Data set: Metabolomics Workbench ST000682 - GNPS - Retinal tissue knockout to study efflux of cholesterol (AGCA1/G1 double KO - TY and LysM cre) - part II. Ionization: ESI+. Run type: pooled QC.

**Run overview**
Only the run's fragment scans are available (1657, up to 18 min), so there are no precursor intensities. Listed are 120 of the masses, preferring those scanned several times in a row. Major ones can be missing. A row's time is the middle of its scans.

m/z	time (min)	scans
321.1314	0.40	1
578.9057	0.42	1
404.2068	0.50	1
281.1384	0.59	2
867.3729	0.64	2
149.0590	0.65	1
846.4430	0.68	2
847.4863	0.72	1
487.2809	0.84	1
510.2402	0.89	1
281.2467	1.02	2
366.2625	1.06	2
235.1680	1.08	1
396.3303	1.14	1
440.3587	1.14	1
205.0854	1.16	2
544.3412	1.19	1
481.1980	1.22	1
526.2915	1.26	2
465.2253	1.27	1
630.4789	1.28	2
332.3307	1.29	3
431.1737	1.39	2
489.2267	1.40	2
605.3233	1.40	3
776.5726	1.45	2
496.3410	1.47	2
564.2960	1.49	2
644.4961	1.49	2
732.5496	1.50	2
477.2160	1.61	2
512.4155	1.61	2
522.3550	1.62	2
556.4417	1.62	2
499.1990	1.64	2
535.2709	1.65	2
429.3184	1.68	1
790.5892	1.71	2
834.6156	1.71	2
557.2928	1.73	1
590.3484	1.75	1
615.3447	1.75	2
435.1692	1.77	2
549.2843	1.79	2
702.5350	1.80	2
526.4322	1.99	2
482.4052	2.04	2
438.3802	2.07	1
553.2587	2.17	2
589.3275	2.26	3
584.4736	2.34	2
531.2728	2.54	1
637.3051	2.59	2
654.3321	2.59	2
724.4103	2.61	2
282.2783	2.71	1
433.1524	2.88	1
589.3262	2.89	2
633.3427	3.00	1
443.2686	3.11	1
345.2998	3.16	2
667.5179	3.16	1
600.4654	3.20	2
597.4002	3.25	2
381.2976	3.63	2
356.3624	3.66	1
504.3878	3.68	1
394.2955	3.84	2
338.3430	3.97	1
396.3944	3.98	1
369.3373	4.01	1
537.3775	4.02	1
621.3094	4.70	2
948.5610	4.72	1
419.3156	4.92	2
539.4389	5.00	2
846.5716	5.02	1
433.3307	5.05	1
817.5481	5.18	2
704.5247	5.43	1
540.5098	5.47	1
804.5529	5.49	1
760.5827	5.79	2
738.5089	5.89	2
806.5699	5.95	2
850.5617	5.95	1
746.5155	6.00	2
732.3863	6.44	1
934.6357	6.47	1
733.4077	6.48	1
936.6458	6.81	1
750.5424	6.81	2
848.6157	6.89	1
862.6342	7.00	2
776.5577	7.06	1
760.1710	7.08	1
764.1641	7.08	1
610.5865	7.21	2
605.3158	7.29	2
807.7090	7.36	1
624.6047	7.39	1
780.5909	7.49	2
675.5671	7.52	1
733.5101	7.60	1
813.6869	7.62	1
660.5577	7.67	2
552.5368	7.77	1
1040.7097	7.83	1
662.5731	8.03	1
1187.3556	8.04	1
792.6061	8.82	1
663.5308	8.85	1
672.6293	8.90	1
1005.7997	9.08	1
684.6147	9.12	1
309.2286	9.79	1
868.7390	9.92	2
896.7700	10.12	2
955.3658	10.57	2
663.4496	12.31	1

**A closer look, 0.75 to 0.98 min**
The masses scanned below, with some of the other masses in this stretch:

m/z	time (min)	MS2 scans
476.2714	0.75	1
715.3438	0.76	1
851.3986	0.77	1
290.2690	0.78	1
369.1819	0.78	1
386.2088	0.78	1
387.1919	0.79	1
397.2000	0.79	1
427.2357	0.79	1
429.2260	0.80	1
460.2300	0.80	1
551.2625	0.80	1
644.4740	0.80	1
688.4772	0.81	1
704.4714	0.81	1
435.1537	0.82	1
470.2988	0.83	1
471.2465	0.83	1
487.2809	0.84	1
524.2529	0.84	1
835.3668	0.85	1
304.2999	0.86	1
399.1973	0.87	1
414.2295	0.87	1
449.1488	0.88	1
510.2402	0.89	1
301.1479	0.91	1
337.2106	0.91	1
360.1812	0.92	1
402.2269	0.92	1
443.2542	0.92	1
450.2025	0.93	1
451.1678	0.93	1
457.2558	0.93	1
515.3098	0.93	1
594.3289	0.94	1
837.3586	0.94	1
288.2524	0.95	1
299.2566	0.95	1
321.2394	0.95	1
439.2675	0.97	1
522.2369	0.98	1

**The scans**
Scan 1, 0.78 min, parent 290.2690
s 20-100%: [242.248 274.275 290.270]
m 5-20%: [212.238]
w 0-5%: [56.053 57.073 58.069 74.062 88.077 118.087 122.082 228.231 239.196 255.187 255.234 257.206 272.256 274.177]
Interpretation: Ion formula C16H36NO3+; adduct and structure open. Confidence 0.95. Class: Organonitrogen compounds.
Assigned peaks: 290.270 C16H36NO3+ precursor; 242.248 C15H32NO+ (CH4O2 lost); 212.238 C14H30N+ (C2H6O3 lost); 122.082 C4H12NO3+; 118.087 C5H12NO2+; 88.077 C4H10NO+
Structure candidates for C16H36NO3 [M]+, most likely first: 0.20 dodecyl-hydroxy-bis(2-hydroxyethyl)azanium, CCCCCCCCCCCC[N+](O)(CCO)CCO; 0.80 not listed

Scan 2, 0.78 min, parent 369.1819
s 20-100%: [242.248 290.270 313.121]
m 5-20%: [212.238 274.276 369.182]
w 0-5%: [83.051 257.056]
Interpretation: Tentative composition C21H25N2O4+. A better scan would help confirm this. Much of the strong signal is not assigned to this ion.

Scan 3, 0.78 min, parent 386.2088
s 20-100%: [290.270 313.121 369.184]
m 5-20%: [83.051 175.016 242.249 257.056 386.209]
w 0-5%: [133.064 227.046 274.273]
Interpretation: Tentative composition C19H33NO5P+. Confidence 0.57.
Assigned peaks: 386.209 C19H33NO5P+ precursor; 369.184 C19H30O5P+ (NH3 lost); 313.121 C15H22O5P+ (C4H11N lost); 175.016 C6H8O4P+

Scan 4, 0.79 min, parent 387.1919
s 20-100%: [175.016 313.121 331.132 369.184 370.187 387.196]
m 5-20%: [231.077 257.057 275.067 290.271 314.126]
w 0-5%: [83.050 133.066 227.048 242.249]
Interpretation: Tentative composition C19H32O6P+. Confidence 0.58.
Assigned peaks: 387.196 C19H32O6P+ precursor; 369.184 C19H30O5P+ (H2O lost); 331.132 C15H24O6P+ (C4H8 lost); 313.121 C15H22O5P+ (C4H10O lost); 275.067 C11H16O6P+; 257.057 C11H14O5P+; 231.077 C10H16O4P+; 227.048 C10H12O4P+; 175.016 C6H8O4P+
Structure candidates for C19H31O6P [M+H]+, most likely first: 0.14 CC(C)(C)c1ccc(OP2(=O)OCC(CO)(CO)CO2)c(C(C)(C)C)c1 (in silico); 0.86 not listed

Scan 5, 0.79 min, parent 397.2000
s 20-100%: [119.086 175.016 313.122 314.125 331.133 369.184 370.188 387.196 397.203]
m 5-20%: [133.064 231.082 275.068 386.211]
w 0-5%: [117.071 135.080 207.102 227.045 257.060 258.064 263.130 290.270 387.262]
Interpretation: Neutral losses: HCN to 370.188. Low-mass fragments fit 119.086 C9H11+.

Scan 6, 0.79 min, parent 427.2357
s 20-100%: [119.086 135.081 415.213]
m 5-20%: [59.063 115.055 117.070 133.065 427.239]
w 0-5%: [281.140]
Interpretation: Low-mass fragments fit 119.086 C9H11+, 117.070 C9H9+, 115.055 C9H7+.

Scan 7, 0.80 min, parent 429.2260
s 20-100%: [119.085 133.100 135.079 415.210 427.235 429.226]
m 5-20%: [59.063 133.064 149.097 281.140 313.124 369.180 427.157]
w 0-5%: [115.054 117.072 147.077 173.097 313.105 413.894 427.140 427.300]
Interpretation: Tentative composition C25H33O6+. Confidence 0.71.
Assigned peaks: 429.226 C25H33O6+ precursor; 415.210 C24H31O6+ (CH2 lost); 313.124 C22H17O2+; 281.140 C15H21O5+; 149.097 C10H13O+; 133.100 C10H13+; 119.085 C9H11+
Structure candidates for C25H32O6 [M+H]+, most likely first: 0.09 Cc1ccc(C2OC3COC(c4ccc(C(C)C)cc4)OC3C(C(O)CO)O2)cc1C; 0.05 Cc1ccc(C2OCC3OC(c4ccc(C(C)C)cc4)OC(C(O)CO)C3O2)cc1C; 0.86 not listed

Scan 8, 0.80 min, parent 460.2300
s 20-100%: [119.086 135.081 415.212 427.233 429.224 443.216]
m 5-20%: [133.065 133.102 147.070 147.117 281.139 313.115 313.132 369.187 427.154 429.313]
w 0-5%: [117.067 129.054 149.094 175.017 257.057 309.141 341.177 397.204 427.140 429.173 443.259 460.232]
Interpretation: Ion C25H34NO7+, likely [M+NH4]+ of C25H30O7; structure open. Confidence 0.88.
Assigned peaks: 460.232 C25H34NO7+ precursor; 415.212 C24H31O6+ (CH3NO lost); 281.139 C15H21O5+; 147.117 C11H15+; 135.081 C9H11O+; 133.102 C10H13+; 133.065 C9H9O+; 119.086 C9H11+

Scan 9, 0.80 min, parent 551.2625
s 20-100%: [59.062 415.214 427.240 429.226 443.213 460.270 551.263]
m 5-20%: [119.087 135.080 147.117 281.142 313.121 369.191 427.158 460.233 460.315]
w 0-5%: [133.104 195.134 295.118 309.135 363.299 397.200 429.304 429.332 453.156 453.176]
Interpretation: Low-mass fragments fit 147.117 C11H15+, 119.087 C9H11+.

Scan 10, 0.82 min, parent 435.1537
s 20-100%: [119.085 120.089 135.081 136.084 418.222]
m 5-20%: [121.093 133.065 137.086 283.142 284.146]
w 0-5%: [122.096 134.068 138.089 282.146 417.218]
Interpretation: Low-mass fragments fit 135.081 C9H11O+, 119.085 C9H11+.

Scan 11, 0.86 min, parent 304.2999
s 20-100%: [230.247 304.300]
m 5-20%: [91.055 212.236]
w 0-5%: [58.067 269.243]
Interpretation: Tentative composition C21H38N+. A better scan would help confirm this.

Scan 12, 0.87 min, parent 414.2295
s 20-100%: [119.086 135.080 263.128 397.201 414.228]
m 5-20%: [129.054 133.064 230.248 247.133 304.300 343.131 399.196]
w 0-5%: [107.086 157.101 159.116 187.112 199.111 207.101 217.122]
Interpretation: Ion C24H32NO5+, likely [M+NH4]+ of C24H28O5; structure open. Confidence 0.87.
Assigned peaks: 414.228 C24H32NO5+ precursor; 397.201 C24H29O5+ (NH3 lost); 263.128 C15H19O4+; 247.133 C15H19O3+; 217.122 C14H17O2+; 207.101 C12H15O3+; 159.116 C12H15+; 135.080 C9H11O+; 133.064 C9H9O+; 129.054 C6H9O3+; 119.086 C9H11+

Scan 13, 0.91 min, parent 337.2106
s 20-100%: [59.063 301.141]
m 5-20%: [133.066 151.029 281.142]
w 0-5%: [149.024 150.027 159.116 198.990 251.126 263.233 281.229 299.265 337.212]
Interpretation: Likely metal adduct ion. Confidence 0.54.

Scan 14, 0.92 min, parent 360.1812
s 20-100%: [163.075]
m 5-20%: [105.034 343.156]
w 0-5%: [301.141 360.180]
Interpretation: Tentatively Di(propylene glycol) dibenzoate, CC(COCC(C)OC(=O)c1ccccc1)OC(=O)c1ccccc1 or a related isomer (C20H22O5, [M+NH4]+). Confidence 0.58.
Assigned peaks: 360.180 C20H26NO5+ precursor; 343.156 C20H23O5+ (NH3 lost); 163.075 C10H11O2+; 105.034 C7H5O+
Structure candidates for C20H22O5 [M+NH4]+, most likely first: 0.40 Di(propylene glycol) dibenzoate, CC(COCC(C)OC(=O)c1ccccc1)OC(=O)c1ccccc1; 0.08 3-(3-benzoyloxypropoxy)propyl benzoate, O=C(OCCCOCCCOC(=O)c1ccccc1)c1ccccc1; 0.04 2-(2-benzoyloxypropoxy)propyl benzoate, CC(COC(=O)c1ccccc1)OCC(C)OC(=O)c1ccccc1; 0.03 2-(1-benzoyloxypropan-2-yloxy)propyl benzoate, CC(COC(=O)c1ccccc1)OC(C)COC(=O)c1ccccc1; 0.45 not listed

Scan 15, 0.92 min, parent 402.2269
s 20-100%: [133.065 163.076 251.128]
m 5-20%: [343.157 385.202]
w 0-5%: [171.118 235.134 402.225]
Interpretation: Tentative composition C23H32NO5+. Confidence 0.67.
Assigned peaks: 402.225 C23H32NO5+ precursor; 385.202 C23H29O5+ (NH3 lost); 343.157 C20H23O5+ (C3H9N lost); 251.128 C14H19O4+; 235.134 C14H19O3+; 163.076 C10H11O2+; 133.065 C9H9O+

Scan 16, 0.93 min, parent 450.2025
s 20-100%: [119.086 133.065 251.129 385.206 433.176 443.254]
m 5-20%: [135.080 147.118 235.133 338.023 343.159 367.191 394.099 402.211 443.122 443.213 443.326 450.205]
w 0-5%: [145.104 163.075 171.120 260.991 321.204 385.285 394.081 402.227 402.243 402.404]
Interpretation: Neutral losses: NH3 to 433.176. Formula candidates: C25H28N3O5+ 0.76; C20H33N3NaO5S+ 0.10. Under C25H28N3O5+: peaks explained: 433.176 C25H25N2O5+, 367.191 C23H27O4+, 251.129 C14H19O4+, 235.133 C14H19O3+, 163.075 C10H11O2+, 147.118 C11H15+, 135.080 C9H11O+, 133.065 C9H9O+, 119.086 C9H11+.

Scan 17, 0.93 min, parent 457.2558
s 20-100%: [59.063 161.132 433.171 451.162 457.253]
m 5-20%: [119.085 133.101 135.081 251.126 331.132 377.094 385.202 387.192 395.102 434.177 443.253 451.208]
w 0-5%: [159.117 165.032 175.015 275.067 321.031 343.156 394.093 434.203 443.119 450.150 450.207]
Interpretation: Low-mass fragments fit 161.132 C12H17+, 133.101 C10H13+.

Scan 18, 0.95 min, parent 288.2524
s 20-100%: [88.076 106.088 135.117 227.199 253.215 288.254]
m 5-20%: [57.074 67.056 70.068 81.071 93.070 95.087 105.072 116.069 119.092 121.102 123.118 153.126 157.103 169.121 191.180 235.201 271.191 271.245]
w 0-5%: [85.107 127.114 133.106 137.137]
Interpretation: Neutral losses: H2O + NH3 to 253.215. Low-mass fragments fit 88.076 C4H10NO+, 81.071 C6H9+.

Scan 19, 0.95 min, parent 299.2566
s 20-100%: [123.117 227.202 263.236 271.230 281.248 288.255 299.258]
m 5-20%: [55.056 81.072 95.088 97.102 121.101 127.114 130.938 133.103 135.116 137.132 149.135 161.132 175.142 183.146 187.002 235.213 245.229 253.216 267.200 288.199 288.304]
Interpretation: Tentative composition C18H35O3+. A better scan would help confirm this.

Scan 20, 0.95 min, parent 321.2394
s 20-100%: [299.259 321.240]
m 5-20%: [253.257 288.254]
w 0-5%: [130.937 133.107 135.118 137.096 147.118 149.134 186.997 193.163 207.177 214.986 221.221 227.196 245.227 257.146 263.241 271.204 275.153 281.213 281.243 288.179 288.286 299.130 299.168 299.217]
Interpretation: Ion formula C18H34NaO3+; adduct and structure open. This ion alone may not settle the call.

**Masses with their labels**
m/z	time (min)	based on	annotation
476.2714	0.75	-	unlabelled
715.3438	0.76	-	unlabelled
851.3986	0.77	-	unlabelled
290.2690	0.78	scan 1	C16H36NO3+
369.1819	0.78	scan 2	tentatively C21H25N2O4+ (the spectrum may be mixed)
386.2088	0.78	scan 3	tentatively C19H33NO5P+
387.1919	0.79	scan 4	tentatively C19H32O6P+
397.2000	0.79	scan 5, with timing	probably [M+H]+ of the molecule that gives 414.2295 (C24H28O5)
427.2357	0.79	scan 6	unlabelled
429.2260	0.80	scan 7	tentatively C25H33O6+
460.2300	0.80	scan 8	probably C25H30O7 [M+NH4]+
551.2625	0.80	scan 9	unlabelled
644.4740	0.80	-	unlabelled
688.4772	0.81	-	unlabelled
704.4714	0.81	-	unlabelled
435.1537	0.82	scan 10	unlabelled
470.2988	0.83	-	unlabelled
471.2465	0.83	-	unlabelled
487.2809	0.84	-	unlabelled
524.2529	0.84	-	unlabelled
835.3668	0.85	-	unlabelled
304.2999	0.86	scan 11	tentatively C21H38N+
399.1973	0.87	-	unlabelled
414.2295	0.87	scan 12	probably C24H28O5 [M+NH4]+
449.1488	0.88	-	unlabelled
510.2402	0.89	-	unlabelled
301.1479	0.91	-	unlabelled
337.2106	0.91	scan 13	probably a metal adduct ion
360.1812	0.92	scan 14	tentatively Di(propylene glycol) dibenzoate or an isomer, C20H22O5 [M+NH4]+, usually a lab contaminant
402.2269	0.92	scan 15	tentatively C23H32NO5+
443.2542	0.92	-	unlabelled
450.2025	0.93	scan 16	unlabelled
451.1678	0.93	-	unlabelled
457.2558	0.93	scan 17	unlabelled
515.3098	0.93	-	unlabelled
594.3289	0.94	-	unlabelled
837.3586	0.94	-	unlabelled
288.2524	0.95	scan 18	unlabelled
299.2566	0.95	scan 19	tentatively C18H35O3+
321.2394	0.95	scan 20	probably C18H34NaO3+
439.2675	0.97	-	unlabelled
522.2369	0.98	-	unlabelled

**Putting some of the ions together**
- At 0.87 min, 2 masses probably come from one molecule, C24H28O5: 414.2295 [M+NH4]+ and 397.2000 [M+H]+.